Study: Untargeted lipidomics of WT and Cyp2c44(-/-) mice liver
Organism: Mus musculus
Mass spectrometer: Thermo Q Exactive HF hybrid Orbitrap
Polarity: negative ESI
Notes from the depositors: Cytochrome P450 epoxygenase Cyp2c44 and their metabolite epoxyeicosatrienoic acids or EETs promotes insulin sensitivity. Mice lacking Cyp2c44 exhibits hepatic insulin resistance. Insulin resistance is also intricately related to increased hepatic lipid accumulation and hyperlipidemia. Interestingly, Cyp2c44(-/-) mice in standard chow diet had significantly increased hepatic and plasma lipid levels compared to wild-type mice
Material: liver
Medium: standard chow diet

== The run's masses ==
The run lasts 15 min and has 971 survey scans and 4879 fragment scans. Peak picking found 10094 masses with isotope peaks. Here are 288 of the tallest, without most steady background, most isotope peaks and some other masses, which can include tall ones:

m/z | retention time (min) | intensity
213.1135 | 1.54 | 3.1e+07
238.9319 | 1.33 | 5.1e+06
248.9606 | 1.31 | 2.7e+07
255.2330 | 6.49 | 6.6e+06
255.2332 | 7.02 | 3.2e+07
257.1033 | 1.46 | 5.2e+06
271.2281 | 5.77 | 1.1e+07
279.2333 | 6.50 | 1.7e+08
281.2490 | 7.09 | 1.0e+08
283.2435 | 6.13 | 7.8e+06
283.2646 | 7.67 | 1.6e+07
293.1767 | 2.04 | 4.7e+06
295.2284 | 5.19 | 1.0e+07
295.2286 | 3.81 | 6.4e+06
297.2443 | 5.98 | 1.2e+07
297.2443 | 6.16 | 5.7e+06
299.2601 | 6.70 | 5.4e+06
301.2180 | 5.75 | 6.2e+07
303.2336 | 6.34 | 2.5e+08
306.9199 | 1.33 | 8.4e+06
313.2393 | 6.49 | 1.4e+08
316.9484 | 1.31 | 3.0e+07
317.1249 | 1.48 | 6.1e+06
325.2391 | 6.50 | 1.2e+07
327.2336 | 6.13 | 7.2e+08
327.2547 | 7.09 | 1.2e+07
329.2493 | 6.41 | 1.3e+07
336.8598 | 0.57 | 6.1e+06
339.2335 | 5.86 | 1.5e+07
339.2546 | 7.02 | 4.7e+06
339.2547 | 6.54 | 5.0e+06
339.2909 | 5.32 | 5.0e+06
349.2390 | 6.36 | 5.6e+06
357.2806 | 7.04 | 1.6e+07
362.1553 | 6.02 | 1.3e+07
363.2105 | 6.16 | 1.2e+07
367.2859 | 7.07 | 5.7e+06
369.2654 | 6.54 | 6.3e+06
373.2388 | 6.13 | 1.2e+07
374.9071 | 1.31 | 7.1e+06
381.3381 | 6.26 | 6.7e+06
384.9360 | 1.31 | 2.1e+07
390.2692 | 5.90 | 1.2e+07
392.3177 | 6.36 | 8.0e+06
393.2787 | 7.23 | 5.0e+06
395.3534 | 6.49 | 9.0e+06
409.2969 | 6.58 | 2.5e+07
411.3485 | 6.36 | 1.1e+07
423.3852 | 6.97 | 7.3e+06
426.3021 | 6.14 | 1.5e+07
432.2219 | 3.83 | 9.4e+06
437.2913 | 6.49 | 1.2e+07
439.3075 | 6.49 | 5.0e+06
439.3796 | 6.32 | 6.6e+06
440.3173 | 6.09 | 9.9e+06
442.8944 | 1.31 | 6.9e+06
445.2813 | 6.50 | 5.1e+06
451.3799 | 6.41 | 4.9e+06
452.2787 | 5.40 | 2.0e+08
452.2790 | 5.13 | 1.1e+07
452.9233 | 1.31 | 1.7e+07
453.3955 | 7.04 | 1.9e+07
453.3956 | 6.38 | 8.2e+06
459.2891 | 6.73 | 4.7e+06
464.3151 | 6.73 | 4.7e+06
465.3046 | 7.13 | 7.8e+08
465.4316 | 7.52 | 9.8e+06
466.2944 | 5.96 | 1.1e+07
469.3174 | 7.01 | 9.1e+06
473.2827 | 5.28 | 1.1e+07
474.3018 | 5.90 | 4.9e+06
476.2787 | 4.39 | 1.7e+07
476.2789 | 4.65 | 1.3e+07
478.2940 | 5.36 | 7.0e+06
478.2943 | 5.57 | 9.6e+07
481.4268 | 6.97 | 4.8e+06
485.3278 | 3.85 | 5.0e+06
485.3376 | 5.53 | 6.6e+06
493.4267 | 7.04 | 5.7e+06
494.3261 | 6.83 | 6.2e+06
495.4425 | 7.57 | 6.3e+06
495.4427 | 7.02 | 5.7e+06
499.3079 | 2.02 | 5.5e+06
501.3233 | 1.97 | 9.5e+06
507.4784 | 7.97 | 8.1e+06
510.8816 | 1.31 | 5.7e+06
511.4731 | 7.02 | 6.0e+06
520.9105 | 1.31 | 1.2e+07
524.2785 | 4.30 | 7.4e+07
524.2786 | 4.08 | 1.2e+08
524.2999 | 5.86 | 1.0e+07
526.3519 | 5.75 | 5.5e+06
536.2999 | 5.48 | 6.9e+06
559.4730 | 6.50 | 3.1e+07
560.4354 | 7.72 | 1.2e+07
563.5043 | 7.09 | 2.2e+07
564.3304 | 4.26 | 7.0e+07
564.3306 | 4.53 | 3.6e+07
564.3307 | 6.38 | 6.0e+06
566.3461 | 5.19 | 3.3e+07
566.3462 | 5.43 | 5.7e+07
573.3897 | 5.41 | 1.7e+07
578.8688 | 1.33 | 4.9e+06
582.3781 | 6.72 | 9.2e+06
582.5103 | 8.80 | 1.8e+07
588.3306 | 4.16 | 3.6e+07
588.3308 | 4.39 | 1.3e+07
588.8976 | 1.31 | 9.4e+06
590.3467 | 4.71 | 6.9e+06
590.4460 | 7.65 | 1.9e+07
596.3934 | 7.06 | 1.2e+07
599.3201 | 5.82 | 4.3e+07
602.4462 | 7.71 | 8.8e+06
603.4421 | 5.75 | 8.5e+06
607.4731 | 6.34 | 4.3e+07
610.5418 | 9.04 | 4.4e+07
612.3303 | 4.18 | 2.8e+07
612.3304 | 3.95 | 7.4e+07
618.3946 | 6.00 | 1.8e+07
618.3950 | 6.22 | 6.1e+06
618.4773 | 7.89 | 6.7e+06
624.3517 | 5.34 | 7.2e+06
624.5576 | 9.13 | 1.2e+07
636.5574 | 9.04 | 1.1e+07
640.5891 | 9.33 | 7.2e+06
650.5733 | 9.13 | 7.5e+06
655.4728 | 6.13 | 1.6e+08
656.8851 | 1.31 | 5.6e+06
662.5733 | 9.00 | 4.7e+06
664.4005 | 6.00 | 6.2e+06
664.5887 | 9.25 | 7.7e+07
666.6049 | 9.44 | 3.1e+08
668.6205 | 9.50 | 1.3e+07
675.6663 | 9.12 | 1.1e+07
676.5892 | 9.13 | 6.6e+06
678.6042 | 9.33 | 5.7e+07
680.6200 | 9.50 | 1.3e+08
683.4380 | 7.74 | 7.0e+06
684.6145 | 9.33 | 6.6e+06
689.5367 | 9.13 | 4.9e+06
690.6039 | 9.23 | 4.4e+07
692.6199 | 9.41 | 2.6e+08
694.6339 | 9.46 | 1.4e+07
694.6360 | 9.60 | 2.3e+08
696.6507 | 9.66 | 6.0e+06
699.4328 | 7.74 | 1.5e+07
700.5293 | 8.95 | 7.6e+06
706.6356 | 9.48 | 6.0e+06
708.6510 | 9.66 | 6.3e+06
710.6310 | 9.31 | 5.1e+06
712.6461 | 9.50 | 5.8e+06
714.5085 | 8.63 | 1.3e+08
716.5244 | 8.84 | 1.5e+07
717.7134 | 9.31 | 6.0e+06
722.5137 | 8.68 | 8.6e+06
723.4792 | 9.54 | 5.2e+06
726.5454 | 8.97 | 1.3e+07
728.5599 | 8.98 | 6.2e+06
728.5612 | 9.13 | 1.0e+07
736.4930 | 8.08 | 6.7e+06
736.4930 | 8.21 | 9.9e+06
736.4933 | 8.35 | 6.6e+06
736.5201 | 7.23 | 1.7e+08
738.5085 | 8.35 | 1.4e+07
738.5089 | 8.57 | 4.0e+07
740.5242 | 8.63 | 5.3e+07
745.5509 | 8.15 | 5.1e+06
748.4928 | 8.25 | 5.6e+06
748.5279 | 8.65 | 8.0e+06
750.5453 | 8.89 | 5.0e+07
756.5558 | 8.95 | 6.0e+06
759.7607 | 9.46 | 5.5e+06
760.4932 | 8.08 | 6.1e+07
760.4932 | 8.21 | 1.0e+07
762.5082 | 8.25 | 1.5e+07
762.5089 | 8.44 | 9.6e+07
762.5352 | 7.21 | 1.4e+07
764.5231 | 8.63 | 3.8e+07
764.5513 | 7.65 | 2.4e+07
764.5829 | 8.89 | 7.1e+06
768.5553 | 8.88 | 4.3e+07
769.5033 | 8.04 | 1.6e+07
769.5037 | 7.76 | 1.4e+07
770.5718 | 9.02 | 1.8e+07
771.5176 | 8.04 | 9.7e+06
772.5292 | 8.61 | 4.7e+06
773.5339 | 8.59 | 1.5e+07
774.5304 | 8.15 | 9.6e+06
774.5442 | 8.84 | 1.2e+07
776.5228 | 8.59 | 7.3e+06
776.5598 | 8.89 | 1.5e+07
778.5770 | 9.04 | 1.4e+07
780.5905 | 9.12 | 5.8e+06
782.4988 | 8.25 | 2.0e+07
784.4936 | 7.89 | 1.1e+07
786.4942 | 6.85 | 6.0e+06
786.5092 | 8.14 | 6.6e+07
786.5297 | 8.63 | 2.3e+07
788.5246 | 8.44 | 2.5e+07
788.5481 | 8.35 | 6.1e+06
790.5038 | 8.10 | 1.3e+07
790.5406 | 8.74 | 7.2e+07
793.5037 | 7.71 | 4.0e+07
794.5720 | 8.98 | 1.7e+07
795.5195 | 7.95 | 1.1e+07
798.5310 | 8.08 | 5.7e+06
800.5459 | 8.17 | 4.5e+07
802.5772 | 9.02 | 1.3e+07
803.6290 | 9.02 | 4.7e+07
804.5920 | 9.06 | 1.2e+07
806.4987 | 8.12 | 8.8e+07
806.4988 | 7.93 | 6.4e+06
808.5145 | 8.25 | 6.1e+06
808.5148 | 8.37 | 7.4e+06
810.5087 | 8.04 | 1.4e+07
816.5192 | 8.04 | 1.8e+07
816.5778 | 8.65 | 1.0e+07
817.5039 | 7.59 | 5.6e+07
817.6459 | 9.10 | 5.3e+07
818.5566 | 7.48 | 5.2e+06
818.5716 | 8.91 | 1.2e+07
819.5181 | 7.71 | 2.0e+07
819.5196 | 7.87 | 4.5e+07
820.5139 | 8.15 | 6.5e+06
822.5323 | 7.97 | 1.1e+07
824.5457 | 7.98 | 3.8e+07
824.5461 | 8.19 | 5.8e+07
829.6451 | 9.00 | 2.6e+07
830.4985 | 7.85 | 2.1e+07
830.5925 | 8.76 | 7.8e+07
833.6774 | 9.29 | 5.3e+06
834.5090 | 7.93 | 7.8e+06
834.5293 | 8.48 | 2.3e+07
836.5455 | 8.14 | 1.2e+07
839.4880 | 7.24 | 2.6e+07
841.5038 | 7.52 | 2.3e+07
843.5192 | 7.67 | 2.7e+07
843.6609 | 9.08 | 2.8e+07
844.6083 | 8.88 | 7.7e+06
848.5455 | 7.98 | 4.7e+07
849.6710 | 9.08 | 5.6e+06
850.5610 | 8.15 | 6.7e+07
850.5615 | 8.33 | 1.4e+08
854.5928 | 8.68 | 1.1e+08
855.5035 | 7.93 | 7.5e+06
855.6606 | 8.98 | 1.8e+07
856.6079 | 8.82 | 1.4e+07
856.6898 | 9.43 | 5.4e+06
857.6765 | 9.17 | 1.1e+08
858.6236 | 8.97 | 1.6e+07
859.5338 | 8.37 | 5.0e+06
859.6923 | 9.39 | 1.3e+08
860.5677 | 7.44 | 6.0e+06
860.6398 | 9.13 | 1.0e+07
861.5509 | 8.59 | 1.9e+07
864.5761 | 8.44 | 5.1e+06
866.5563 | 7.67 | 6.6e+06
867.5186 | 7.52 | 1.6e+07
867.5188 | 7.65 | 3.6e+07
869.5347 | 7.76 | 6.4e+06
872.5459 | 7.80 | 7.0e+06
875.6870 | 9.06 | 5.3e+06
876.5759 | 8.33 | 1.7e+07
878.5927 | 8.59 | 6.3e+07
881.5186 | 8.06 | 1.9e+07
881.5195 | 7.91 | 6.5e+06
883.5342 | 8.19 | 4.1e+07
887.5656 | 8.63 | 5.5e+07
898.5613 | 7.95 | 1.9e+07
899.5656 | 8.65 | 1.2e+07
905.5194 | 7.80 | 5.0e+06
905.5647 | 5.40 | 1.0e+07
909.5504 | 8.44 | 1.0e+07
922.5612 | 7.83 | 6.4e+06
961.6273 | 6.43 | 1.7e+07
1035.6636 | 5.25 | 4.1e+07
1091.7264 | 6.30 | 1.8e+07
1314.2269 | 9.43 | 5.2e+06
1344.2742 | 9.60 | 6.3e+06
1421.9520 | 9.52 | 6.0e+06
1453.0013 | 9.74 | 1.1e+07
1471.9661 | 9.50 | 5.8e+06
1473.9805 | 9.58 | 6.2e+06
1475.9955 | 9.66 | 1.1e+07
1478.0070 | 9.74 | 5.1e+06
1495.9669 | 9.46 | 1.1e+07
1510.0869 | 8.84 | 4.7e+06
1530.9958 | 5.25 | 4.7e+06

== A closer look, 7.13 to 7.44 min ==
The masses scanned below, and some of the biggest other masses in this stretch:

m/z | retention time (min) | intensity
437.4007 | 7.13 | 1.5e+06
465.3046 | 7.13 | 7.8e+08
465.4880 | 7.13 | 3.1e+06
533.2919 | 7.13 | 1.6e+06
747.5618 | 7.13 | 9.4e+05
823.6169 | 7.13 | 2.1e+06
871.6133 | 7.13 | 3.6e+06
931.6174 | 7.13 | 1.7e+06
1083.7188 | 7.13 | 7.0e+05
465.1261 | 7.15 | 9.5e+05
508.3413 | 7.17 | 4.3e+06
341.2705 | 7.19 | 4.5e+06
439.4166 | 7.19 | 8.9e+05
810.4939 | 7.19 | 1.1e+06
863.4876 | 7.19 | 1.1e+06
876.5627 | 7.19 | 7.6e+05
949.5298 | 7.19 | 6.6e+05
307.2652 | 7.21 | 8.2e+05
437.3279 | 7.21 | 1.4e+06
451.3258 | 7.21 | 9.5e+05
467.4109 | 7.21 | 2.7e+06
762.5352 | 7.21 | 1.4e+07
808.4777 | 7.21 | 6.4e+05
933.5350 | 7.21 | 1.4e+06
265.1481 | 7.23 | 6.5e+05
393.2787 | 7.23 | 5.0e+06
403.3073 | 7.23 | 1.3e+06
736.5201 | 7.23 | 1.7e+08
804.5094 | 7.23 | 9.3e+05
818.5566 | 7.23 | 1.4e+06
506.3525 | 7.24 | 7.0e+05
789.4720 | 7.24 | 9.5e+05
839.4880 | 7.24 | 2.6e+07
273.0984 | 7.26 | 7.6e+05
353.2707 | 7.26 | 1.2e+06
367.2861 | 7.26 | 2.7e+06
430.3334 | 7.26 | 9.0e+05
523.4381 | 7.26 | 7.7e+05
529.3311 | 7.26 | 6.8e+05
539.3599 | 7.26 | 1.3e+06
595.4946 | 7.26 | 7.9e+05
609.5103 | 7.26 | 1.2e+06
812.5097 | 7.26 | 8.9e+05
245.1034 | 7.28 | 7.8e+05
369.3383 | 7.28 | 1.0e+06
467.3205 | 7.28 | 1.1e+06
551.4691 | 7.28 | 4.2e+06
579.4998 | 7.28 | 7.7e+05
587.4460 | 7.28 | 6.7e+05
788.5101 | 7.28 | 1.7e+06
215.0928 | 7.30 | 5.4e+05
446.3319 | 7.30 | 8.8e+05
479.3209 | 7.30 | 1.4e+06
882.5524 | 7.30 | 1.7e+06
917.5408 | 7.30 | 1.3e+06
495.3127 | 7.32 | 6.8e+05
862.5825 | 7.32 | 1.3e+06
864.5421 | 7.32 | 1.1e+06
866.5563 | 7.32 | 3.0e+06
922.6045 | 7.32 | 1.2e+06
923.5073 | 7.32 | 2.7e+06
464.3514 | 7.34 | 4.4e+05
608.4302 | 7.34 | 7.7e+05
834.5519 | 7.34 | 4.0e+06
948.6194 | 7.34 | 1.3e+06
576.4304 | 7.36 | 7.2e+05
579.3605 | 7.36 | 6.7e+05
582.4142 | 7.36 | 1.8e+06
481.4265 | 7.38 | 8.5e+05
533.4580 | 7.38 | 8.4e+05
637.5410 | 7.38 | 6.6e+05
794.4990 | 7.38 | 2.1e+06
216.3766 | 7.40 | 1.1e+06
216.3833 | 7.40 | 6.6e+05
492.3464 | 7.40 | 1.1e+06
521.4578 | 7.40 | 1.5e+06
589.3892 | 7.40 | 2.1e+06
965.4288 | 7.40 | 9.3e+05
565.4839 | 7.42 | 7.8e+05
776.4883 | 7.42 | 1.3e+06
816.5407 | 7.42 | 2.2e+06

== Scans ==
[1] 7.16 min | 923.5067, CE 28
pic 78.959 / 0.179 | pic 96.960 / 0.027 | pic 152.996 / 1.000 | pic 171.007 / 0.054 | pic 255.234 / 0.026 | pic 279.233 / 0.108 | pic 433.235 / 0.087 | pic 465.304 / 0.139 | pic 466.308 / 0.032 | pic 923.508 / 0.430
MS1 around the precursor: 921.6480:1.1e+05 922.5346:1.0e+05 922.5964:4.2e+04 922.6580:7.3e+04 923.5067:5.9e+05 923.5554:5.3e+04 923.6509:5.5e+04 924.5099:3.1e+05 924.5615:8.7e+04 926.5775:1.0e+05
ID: Fragments: 433.235 C21H38O7P-, 279.233 C18H31O2-, 171.007 C3H8O6P-, 152.996 C3H6O5P-, 78.959 O3P-. The ion is C45H81O15P2-. Likely class: Glycerophospholipids.

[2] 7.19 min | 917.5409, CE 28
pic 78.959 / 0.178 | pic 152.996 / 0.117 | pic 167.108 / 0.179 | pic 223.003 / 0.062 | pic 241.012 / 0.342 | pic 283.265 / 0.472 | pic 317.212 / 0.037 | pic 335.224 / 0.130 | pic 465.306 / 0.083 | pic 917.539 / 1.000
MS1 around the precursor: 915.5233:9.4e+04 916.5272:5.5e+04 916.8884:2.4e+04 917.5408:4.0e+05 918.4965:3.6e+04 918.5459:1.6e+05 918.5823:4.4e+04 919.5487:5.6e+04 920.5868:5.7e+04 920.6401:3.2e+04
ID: Ion C47H82O15P-, likely [M-H]- of C47H83O15P; structure open.

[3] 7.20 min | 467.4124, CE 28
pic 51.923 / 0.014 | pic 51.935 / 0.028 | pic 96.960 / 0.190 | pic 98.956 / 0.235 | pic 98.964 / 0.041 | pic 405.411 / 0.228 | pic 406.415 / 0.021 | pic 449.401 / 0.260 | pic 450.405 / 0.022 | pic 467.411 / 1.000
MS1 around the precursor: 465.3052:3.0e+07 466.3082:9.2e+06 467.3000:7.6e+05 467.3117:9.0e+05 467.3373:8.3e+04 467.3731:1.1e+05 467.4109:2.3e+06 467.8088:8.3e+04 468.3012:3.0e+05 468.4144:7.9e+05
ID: Mass differences fit H2O to 449.401. Ion C29H55O4-, likely [M-H]- of C29H56O4; structure open.

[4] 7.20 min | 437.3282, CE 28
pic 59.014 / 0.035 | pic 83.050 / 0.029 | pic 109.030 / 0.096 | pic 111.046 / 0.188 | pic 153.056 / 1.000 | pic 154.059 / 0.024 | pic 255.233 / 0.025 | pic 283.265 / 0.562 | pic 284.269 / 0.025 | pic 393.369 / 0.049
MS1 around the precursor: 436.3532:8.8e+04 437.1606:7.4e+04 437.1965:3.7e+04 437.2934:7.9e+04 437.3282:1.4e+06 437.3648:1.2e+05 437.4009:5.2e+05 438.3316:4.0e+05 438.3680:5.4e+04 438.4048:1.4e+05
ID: The ion is C26H45O5-.

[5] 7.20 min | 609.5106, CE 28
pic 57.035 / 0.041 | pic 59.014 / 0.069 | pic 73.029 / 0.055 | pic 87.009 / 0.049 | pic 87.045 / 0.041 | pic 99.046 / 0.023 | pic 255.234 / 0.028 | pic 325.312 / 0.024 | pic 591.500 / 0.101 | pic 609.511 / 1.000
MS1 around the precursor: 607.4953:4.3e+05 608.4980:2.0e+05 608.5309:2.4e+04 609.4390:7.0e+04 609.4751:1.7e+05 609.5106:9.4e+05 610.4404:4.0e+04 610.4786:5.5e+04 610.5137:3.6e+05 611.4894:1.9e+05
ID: The ion is C37H69O6-.

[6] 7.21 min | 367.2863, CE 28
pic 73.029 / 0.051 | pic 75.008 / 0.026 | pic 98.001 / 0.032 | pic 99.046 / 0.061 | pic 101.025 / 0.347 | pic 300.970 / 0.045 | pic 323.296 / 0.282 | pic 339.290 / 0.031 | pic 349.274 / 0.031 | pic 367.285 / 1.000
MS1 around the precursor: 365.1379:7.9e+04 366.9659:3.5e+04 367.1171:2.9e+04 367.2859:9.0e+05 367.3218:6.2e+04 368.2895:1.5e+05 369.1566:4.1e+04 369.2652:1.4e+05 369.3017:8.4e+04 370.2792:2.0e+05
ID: Ion C22H39O4-, likely [M-H]- of C22H40O4; structure open.

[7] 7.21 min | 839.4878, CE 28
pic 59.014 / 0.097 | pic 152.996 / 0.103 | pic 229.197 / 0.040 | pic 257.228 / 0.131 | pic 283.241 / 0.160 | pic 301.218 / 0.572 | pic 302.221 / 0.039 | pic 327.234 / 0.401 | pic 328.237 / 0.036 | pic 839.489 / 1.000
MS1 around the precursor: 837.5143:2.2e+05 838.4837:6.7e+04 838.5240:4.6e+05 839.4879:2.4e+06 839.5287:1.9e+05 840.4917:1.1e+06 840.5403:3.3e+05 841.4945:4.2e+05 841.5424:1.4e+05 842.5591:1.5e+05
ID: The fragments point to phosphatidylglycerol (or its isomer BMP): PG 20:5_22:6, C48H73O10P, [M-H]-.

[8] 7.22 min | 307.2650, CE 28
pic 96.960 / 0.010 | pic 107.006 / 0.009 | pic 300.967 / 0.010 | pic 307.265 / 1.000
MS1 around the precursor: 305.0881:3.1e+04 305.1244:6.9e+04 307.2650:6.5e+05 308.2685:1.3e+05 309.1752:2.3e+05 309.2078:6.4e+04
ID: Tentative composition C20H35O2-.

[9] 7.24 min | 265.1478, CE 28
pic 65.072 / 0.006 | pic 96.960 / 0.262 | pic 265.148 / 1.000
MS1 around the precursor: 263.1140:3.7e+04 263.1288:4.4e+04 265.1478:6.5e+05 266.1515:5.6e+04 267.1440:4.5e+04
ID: Ion C12H25O4S-, likely [M-H]- of C12H26O4S; structure open. Likely class: Organic sulfuric acids and derivatives. This scan alone may not settle the call.
Structure candidates for C12H26O4S [M-H]-, most likely first:
- Dodecyl sulfate, CCCCCCCCCCCCOS(=O)(=O)O, p=0.29
- dodecan-5-yl hydrogen sulfate, CCCCCCCC(CCCC)OS(=O)(=O)O, p=0.03
- dodecan-4-yl hydrogen sulfate, CCCCCCCCC(CCC)OS(=O)(=O)O, p=0.03
- none of these, p=0.65

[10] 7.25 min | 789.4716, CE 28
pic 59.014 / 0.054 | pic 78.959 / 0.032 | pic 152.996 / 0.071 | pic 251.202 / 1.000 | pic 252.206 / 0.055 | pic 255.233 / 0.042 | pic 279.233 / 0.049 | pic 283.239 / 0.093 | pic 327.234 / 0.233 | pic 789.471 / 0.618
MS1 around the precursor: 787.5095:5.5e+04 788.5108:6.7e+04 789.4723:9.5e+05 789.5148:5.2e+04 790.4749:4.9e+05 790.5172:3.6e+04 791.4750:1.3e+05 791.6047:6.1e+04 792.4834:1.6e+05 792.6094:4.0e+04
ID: phosphatidylglycerol (or its isomer BMP); PG 16:2_22:6; C44H71O10P; [M-H]-.

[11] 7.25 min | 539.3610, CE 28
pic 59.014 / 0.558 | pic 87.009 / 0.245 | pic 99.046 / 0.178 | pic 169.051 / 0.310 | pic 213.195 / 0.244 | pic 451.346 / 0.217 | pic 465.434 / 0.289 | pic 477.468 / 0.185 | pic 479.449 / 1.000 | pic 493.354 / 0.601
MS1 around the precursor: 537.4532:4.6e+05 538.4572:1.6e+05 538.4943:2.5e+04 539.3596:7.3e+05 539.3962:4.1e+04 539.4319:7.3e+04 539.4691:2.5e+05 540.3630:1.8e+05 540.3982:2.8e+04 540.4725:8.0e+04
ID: Mass differences fit CH2O2 to 493.354. By mass alone: 99.046 C5H7O2-, 87.009 C3H3O3-, 59.014 C2H3O2-. No formula scored well. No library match.

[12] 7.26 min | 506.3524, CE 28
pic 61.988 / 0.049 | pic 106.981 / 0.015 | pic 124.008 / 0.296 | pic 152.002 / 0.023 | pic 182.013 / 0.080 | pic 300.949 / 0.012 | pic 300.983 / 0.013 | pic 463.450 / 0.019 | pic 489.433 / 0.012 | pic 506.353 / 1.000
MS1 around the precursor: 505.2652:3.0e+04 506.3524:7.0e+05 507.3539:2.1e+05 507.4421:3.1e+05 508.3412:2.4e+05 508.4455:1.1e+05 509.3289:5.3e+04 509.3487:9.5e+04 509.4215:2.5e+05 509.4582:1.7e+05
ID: Candidate ion formulas, none certain: C26H52NO6S-, score 0.58. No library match.

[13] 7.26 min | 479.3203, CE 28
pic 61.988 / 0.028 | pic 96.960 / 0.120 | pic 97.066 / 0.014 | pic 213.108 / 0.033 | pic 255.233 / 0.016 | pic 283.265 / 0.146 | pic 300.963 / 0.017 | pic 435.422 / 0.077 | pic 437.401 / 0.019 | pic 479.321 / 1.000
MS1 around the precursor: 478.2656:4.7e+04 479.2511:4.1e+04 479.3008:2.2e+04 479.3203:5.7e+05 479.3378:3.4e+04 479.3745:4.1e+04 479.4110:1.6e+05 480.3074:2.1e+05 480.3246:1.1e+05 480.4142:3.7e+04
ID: The ion is C28H47O4S-. Likely class: Steroids and steroid derivatives.

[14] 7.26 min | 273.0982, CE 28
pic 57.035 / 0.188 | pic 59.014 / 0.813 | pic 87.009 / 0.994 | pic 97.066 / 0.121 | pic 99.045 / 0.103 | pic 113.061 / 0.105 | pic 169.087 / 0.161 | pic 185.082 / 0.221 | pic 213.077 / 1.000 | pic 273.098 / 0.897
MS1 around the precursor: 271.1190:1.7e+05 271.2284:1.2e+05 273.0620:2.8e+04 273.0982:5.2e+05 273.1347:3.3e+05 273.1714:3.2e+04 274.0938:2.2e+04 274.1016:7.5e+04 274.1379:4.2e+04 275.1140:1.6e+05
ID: Assigned ions: 213.077 C10H13O5-, 87.009 C3H3O3-, 59.014 C2H3O2-. The ion is C12H17O7-.

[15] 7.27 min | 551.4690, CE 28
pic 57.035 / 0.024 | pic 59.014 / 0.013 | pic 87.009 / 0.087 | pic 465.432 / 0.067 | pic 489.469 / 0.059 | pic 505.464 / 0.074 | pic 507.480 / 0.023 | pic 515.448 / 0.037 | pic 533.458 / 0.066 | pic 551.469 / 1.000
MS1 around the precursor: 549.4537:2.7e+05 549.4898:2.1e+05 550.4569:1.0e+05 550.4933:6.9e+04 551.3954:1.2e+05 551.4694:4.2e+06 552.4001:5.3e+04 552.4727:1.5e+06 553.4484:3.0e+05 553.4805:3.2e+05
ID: The ion is C34H63O5-.

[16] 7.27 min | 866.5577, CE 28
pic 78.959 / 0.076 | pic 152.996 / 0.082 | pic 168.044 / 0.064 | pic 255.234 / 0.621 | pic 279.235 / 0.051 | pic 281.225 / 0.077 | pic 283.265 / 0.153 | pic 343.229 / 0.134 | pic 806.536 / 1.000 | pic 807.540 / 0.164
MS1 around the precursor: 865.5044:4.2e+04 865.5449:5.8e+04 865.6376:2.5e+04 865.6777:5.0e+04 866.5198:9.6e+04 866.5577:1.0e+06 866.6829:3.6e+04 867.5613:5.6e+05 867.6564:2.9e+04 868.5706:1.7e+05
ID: The ion is C47H81NO11P-. Likely class: Glycerophospholipids.

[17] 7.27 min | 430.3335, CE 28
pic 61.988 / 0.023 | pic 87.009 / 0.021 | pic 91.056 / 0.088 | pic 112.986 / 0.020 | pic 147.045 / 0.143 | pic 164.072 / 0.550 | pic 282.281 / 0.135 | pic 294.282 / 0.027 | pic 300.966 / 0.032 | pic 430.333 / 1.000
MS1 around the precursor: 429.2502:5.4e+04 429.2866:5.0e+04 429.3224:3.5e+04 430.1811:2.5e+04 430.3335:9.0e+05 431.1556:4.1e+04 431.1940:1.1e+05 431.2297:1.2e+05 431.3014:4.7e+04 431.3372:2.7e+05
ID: The ion is C27H44NO3-. Likely class: Carboxylic acids and derivatives.

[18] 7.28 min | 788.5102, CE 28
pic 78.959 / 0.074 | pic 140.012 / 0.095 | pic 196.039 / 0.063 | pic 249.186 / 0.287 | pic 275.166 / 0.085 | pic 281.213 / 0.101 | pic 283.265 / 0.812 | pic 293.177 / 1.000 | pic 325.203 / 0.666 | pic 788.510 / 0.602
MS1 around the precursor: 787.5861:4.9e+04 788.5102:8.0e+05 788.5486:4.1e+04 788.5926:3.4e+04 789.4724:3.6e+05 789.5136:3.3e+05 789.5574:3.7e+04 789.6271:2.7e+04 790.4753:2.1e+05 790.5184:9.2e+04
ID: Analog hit: PE 34:3;O3 | [M-H]- | delta +28.0313 | +C2H4. So [M-H]- of C41H76NO11P. Suggests C2H4 more (chain two carbons longer, or two methyls). The formula is firmer than the structure.

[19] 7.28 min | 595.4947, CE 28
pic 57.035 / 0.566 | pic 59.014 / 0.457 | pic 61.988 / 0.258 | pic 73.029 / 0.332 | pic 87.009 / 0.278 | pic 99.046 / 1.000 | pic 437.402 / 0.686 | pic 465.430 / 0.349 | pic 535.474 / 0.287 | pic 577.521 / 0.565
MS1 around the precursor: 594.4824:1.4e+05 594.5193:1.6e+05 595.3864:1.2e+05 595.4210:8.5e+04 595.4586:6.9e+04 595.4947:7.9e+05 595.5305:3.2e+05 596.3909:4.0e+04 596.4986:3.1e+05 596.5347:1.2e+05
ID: Fragments: 437.402 C28H53O3-, 99.046 C5H7O2-, 57.035 C3H5O-. Tentative composition C36H67O6-.

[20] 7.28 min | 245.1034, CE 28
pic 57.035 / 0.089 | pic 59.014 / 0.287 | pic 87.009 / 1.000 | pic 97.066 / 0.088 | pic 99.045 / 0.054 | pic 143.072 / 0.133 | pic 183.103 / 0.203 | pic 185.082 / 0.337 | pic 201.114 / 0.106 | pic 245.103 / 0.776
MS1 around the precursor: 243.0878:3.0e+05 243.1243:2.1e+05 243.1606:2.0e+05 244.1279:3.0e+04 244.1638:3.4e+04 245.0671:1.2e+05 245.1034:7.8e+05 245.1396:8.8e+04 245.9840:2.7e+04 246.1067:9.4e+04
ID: The ion is C11H17O6-.

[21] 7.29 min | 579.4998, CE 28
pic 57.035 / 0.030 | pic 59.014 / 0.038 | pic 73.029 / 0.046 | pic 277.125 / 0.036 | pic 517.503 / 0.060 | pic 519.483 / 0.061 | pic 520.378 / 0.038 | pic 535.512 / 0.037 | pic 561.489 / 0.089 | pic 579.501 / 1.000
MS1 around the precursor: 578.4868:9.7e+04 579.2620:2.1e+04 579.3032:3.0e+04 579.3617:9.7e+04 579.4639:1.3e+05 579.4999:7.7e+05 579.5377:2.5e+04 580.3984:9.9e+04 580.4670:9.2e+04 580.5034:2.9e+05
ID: Fragments: 561.489 C36H65O4-, 535.512 C35H67O3-, 73.029 C3H5O2-, 59.014 C2H3O2-. The ion is C36H67O5-.

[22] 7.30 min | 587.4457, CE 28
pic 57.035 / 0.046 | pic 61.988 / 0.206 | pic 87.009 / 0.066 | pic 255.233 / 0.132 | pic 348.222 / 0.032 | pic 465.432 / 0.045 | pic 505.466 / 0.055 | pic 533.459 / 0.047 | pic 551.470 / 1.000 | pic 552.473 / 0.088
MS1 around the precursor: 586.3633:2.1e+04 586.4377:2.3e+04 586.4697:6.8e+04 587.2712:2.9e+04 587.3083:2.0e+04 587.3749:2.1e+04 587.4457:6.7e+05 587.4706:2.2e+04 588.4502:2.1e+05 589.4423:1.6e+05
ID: Mass differences fit HCl to 551.470. Tentative composition C34H64ClO5-. Another ion of the same compound would help confirm this.

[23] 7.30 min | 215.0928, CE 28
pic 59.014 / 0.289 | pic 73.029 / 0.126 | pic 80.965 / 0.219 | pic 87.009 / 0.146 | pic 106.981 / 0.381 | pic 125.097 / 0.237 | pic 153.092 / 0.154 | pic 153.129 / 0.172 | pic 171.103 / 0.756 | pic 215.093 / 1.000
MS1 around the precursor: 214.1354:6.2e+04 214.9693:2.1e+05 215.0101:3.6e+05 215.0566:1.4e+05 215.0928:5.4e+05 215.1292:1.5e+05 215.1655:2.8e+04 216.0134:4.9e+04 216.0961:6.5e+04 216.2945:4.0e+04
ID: Assigned ions: 171.103 C9H15O3-, 59.014 C2H3O2-. The ion is C10H15O5-.

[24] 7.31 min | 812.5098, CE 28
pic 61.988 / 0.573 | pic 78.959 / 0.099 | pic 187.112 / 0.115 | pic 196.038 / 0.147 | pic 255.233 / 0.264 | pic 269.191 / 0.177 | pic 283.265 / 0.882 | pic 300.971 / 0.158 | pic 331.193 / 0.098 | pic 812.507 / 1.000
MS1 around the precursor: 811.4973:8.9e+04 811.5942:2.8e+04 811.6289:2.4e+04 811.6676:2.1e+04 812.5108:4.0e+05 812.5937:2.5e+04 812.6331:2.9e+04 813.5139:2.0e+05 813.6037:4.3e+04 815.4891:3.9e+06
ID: Fragment formulas: 283.265 C18H35O2-, 269.191 C19H25O-, 255.233 C16H31O2-, 196.038 C5H11NO5P-, 187.112 C13H15O-, 78.959 O3P-. Tentative composition C43H75NO11P-.

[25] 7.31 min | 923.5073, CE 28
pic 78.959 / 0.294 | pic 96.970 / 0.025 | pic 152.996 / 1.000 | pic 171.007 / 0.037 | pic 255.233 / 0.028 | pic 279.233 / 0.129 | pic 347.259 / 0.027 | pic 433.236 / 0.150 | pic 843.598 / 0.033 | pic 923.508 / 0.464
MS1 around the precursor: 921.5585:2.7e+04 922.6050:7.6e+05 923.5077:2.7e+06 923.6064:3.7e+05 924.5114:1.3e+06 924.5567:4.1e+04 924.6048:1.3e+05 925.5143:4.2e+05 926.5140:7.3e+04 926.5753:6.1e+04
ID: C45H82O15P2, [M-H]-: *OCC(O)COP(=O)(O)OCC(O)COP(=O)(O)OCC(O)CO* with * = 2 chains, 36:4 in total or an isomer (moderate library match).

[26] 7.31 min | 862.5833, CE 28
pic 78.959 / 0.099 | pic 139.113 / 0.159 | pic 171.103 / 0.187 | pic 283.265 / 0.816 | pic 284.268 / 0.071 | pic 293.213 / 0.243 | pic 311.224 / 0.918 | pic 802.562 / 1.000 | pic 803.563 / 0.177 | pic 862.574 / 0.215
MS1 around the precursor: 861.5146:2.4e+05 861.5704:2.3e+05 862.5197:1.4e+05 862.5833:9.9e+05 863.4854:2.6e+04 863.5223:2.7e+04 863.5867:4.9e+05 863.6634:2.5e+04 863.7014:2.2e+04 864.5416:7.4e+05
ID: Mass differences fit C2H4O2 to 802.562. Probably PC 36:2;O2, C44H84NO10P, as [M+HCOO]-.

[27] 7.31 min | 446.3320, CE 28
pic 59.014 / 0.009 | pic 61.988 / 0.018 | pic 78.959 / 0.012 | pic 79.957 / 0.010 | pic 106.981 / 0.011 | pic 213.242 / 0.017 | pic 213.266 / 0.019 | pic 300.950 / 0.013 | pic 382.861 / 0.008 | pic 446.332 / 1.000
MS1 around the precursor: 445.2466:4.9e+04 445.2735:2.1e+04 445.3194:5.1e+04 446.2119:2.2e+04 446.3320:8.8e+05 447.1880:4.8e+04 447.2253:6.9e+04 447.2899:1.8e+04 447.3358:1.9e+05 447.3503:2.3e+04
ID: Assigned product ions: 106.981 C2H3O3S-, 59.014 C2H3O2-. Tentative composition C24H48NO4S-.

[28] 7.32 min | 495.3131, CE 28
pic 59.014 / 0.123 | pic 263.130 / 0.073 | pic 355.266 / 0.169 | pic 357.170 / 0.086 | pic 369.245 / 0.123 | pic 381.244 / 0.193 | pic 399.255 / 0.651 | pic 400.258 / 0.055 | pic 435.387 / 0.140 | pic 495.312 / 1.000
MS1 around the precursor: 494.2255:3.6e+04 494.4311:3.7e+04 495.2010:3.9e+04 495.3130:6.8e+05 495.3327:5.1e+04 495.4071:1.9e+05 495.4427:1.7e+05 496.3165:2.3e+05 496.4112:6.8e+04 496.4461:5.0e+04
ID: Fragments: 399.255 C25H35O4-, 381.244 C25H33O3-, 369.245 C24H33O3-, 357.170 C21H25O5-, 355.266 C24H35O2-, 59.014 C2H3O2-. Ion C31H43O5-, likely [M-H]- of C31H44O5; structure open.

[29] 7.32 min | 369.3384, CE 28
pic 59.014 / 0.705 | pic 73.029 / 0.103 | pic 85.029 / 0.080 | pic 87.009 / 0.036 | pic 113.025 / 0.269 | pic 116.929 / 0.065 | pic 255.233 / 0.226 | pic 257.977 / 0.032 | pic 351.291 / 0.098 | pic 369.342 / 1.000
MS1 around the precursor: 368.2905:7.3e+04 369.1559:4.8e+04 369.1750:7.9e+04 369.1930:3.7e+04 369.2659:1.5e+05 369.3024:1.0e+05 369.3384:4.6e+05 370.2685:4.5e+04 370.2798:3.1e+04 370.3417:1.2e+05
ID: By mass alone: 113.025 C5H5O3-, 87.009 C3H3O3-, 85.029 C4H5O2-, 73.029 C3H5O2-, 59.014 C2H3O2-. Candidate ion formulas, none certain: C23H45O3-, score 0.93. Top candidate: [M-H]- of C23H46O3. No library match. The spectrum may be mixed.

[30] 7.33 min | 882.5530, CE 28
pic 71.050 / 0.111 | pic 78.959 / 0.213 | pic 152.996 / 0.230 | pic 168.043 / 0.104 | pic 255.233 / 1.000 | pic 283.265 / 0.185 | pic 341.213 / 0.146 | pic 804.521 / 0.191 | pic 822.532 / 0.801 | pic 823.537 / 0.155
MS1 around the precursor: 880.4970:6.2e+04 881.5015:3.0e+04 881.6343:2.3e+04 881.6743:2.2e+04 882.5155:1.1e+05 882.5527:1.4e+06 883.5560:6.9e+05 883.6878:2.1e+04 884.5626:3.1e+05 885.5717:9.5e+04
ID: Mass differences fit C2H4O2 to 822.532. Assigned ions: 822.532 C45H77NO10P-, 255.233 C16H31O2-, 152.996 C3H6O5P-. Ion C47H81NO12P-, likely [M+HCOO]- of C46H80NO10P; structure open. Likely class: Glycerophospholipids.

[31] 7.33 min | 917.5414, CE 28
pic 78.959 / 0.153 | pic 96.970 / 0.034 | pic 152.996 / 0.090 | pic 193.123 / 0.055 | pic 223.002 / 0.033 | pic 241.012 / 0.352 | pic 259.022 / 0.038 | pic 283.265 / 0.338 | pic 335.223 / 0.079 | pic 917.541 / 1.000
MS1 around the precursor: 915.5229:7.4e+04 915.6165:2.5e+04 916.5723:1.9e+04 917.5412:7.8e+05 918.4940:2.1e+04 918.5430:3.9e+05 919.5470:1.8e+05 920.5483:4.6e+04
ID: Fragments: 283.265 C18H35O2-, 241.012 C6H10O8P-. Ion C47H82O15P-, likely [M-H]- of C47H83O15P; structure open. Likely class: Glycerophospholipids.

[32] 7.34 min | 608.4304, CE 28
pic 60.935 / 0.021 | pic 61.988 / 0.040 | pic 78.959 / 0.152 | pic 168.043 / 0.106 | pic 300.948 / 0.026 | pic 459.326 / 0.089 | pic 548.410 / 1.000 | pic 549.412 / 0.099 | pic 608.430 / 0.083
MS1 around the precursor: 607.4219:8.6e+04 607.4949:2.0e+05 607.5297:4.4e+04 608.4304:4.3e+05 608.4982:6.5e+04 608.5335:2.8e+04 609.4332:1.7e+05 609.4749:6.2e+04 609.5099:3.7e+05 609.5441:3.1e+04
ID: Assigned ions: 548.410 C29H59NO6P-, 168.043 C4H11NO4P-, 78.959 O3P-. The ion is C31H63NO8P-.

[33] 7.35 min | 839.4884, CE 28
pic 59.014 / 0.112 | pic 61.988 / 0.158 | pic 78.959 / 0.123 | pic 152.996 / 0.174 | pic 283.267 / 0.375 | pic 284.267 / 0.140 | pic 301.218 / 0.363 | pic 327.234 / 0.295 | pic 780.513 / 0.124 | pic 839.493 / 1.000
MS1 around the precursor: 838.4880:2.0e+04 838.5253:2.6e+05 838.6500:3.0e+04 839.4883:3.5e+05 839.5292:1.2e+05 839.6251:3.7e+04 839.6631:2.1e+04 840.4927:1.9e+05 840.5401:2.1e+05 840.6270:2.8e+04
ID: Fragments are those of a phosphatidylglycerol (or its isomer BMP). Mass fits PG 20:5_22:6, C48H73O10P, as [M-H]-.

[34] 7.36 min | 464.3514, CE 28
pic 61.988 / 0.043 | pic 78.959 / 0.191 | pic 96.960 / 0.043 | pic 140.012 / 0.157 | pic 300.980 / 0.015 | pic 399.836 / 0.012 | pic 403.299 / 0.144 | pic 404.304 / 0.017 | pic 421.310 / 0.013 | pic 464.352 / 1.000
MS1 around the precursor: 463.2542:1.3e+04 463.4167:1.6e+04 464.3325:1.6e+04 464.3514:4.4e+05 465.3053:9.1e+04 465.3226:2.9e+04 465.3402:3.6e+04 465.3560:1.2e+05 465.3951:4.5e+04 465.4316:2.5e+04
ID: Candidate ion formulas, none certain: C24H51NO5P-, score 0.56. Under C24H51NO5P-: fragment formulas: 140.012 C2H7NO4P-, 78.959 O3P-. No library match.

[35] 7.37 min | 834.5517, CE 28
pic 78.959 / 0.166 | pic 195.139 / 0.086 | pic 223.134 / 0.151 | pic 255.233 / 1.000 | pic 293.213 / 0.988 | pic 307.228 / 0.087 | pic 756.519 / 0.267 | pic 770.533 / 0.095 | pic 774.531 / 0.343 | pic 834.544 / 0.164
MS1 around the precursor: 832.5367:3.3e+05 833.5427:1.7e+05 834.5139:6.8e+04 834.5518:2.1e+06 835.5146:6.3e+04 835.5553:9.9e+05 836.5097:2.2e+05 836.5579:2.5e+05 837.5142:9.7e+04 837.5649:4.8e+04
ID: Level 3: C42H80NO10P | [M+HCOO]- | PC 34:2;O2 or isomer. (phosphatidylcholine)

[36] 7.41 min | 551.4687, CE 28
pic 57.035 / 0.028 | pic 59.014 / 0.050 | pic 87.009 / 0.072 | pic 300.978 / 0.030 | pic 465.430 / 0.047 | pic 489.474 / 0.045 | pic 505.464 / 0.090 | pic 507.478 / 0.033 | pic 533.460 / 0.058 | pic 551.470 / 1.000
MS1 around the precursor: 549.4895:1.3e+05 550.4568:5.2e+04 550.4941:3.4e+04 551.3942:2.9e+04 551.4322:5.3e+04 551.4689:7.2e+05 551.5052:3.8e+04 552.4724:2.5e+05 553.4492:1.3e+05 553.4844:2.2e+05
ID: Fragment formulas: 533.460 C34H61O4-, 505.464 C33H61O3-, 87.009 C3H3O3-, 59.014 C2H3O2-. The ion is C34H63O5-.

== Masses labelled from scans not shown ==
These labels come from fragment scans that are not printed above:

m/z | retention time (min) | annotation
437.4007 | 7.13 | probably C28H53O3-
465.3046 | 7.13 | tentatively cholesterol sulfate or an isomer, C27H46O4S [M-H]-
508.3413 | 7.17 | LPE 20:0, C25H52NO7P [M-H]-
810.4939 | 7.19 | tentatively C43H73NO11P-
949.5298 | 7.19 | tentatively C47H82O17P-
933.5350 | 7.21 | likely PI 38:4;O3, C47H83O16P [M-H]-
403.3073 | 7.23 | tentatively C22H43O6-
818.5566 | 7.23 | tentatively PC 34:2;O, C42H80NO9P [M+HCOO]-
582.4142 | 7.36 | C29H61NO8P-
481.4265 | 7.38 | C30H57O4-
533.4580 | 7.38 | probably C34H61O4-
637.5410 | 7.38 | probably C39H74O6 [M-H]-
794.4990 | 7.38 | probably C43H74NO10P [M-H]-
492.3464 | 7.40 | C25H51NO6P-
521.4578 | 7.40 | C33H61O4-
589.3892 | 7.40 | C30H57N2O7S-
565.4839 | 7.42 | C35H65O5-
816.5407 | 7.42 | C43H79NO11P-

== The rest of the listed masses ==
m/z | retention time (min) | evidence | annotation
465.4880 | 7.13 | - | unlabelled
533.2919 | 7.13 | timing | probably [M-H+HCOONa]- of the molecule that gives 465.3046 (tentatively cholesterol sulfate or an isomer)
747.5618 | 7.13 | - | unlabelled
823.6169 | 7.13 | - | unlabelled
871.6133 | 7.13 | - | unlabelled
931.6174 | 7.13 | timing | probably [2M-H]- of the molecule that gives 465.3046 (tentatively cholesterol sulfate or an isomer)
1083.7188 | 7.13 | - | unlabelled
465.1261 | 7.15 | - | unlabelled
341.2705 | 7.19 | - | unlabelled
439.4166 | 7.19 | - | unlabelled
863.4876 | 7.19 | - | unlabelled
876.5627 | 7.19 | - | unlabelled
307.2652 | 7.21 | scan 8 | tentatively C20H35O2-
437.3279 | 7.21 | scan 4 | C26H45O5-
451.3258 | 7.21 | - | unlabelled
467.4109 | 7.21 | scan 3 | probably C29H56O4 [M-H]-
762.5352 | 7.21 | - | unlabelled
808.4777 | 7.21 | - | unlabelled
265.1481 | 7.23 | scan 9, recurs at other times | probably C12H26O4S [M-H]- (perhaps background, or a peak's tail)
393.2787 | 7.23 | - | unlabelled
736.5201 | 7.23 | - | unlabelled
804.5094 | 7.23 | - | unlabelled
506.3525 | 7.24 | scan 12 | unlabelled
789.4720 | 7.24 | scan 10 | PG 16:2_22:6 or its isomer BMP, C44H71O10P [M-H]-
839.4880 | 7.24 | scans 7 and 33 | PG 20:5_22:6 or its isomer BMP, C48H73O10P [M-H]-
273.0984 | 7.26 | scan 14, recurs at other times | C12H17O7- (perhaps background, or a peak's tail)
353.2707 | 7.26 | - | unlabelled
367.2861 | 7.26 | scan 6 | probably C22H40O4 [M-H]-
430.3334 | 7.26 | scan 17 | C27H44NO3-
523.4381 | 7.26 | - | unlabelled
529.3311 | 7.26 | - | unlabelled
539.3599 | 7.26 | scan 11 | unlabelled
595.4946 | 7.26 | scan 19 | tentatively C36H67O6-
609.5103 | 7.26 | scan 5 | C37H69O6-
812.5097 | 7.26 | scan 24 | tentatively C43H75NO11P-
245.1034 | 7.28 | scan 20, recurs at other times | C11H17O6- (perhaps background, or a peak's tail)
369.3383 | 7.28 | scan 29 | unlabelled
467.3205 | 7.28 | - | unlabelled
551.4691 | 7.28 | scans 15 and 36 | C34H63O5-
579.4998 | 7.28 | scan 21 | C36H67O5-
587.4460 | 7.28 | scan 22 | tentatively C34H64ClO5-
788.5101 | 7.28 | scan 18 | probably C41H76NO11P [M-H]-
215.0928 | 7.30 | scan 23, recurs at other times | C10H15O5- (perhaps background, or a peak's tail)
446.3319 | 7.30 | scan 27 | tentatively C24H48NO4S-
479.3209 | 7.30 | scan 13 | C28H47O4S-
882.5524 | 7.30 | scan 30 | probably C46H80NO10P [M+HCOO]-
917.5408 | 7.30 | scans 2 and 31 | probably C47H83O15P [M-H]-
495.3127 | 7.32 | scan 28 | probably C31H44O5 [M-H]-
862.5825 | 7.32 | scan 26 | likely PC 36:2;O2, C44H84NO10P [M+HCOO]-
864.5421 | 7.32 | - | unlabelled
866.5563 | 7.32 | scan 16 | C47H81NO11P-
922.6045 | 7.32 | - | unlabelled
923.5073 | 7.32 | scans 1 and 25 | probably C45H82O15P2 [M-H]-
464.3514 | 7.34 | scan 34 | unlabelled
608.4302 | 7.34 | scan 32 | C31H63NO8P-
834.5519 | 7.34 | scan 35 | tentatively PC 34:2;O2 or an isomer, C42H80NO10P [M+HCOO]-
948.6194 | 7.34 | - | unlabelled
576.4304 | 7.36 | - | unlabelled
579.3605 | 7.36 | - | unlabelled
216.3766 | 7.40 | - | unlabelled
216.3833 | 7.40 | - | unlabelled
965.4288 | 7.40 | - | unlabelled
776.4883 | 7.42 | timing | probably [M-H-H2O]- of the molecule that gives 794.4990 (C43H74NO10P)

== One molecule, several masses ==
- At 7.13 min, 3 masses probably come from one molecule, tentatively cholesterol sulfate or an isomer (C27H46O4S): 465.3046 [M-H]-, 533.2919 [M-H+HCOONa]- and 931.6174 [2M-H]-.
- At 7.38 min, 2 masses probably come from one molecule, C43H74NO10P: 794.4990 [M-H]- and 776.4883 [M-H-H2O]-.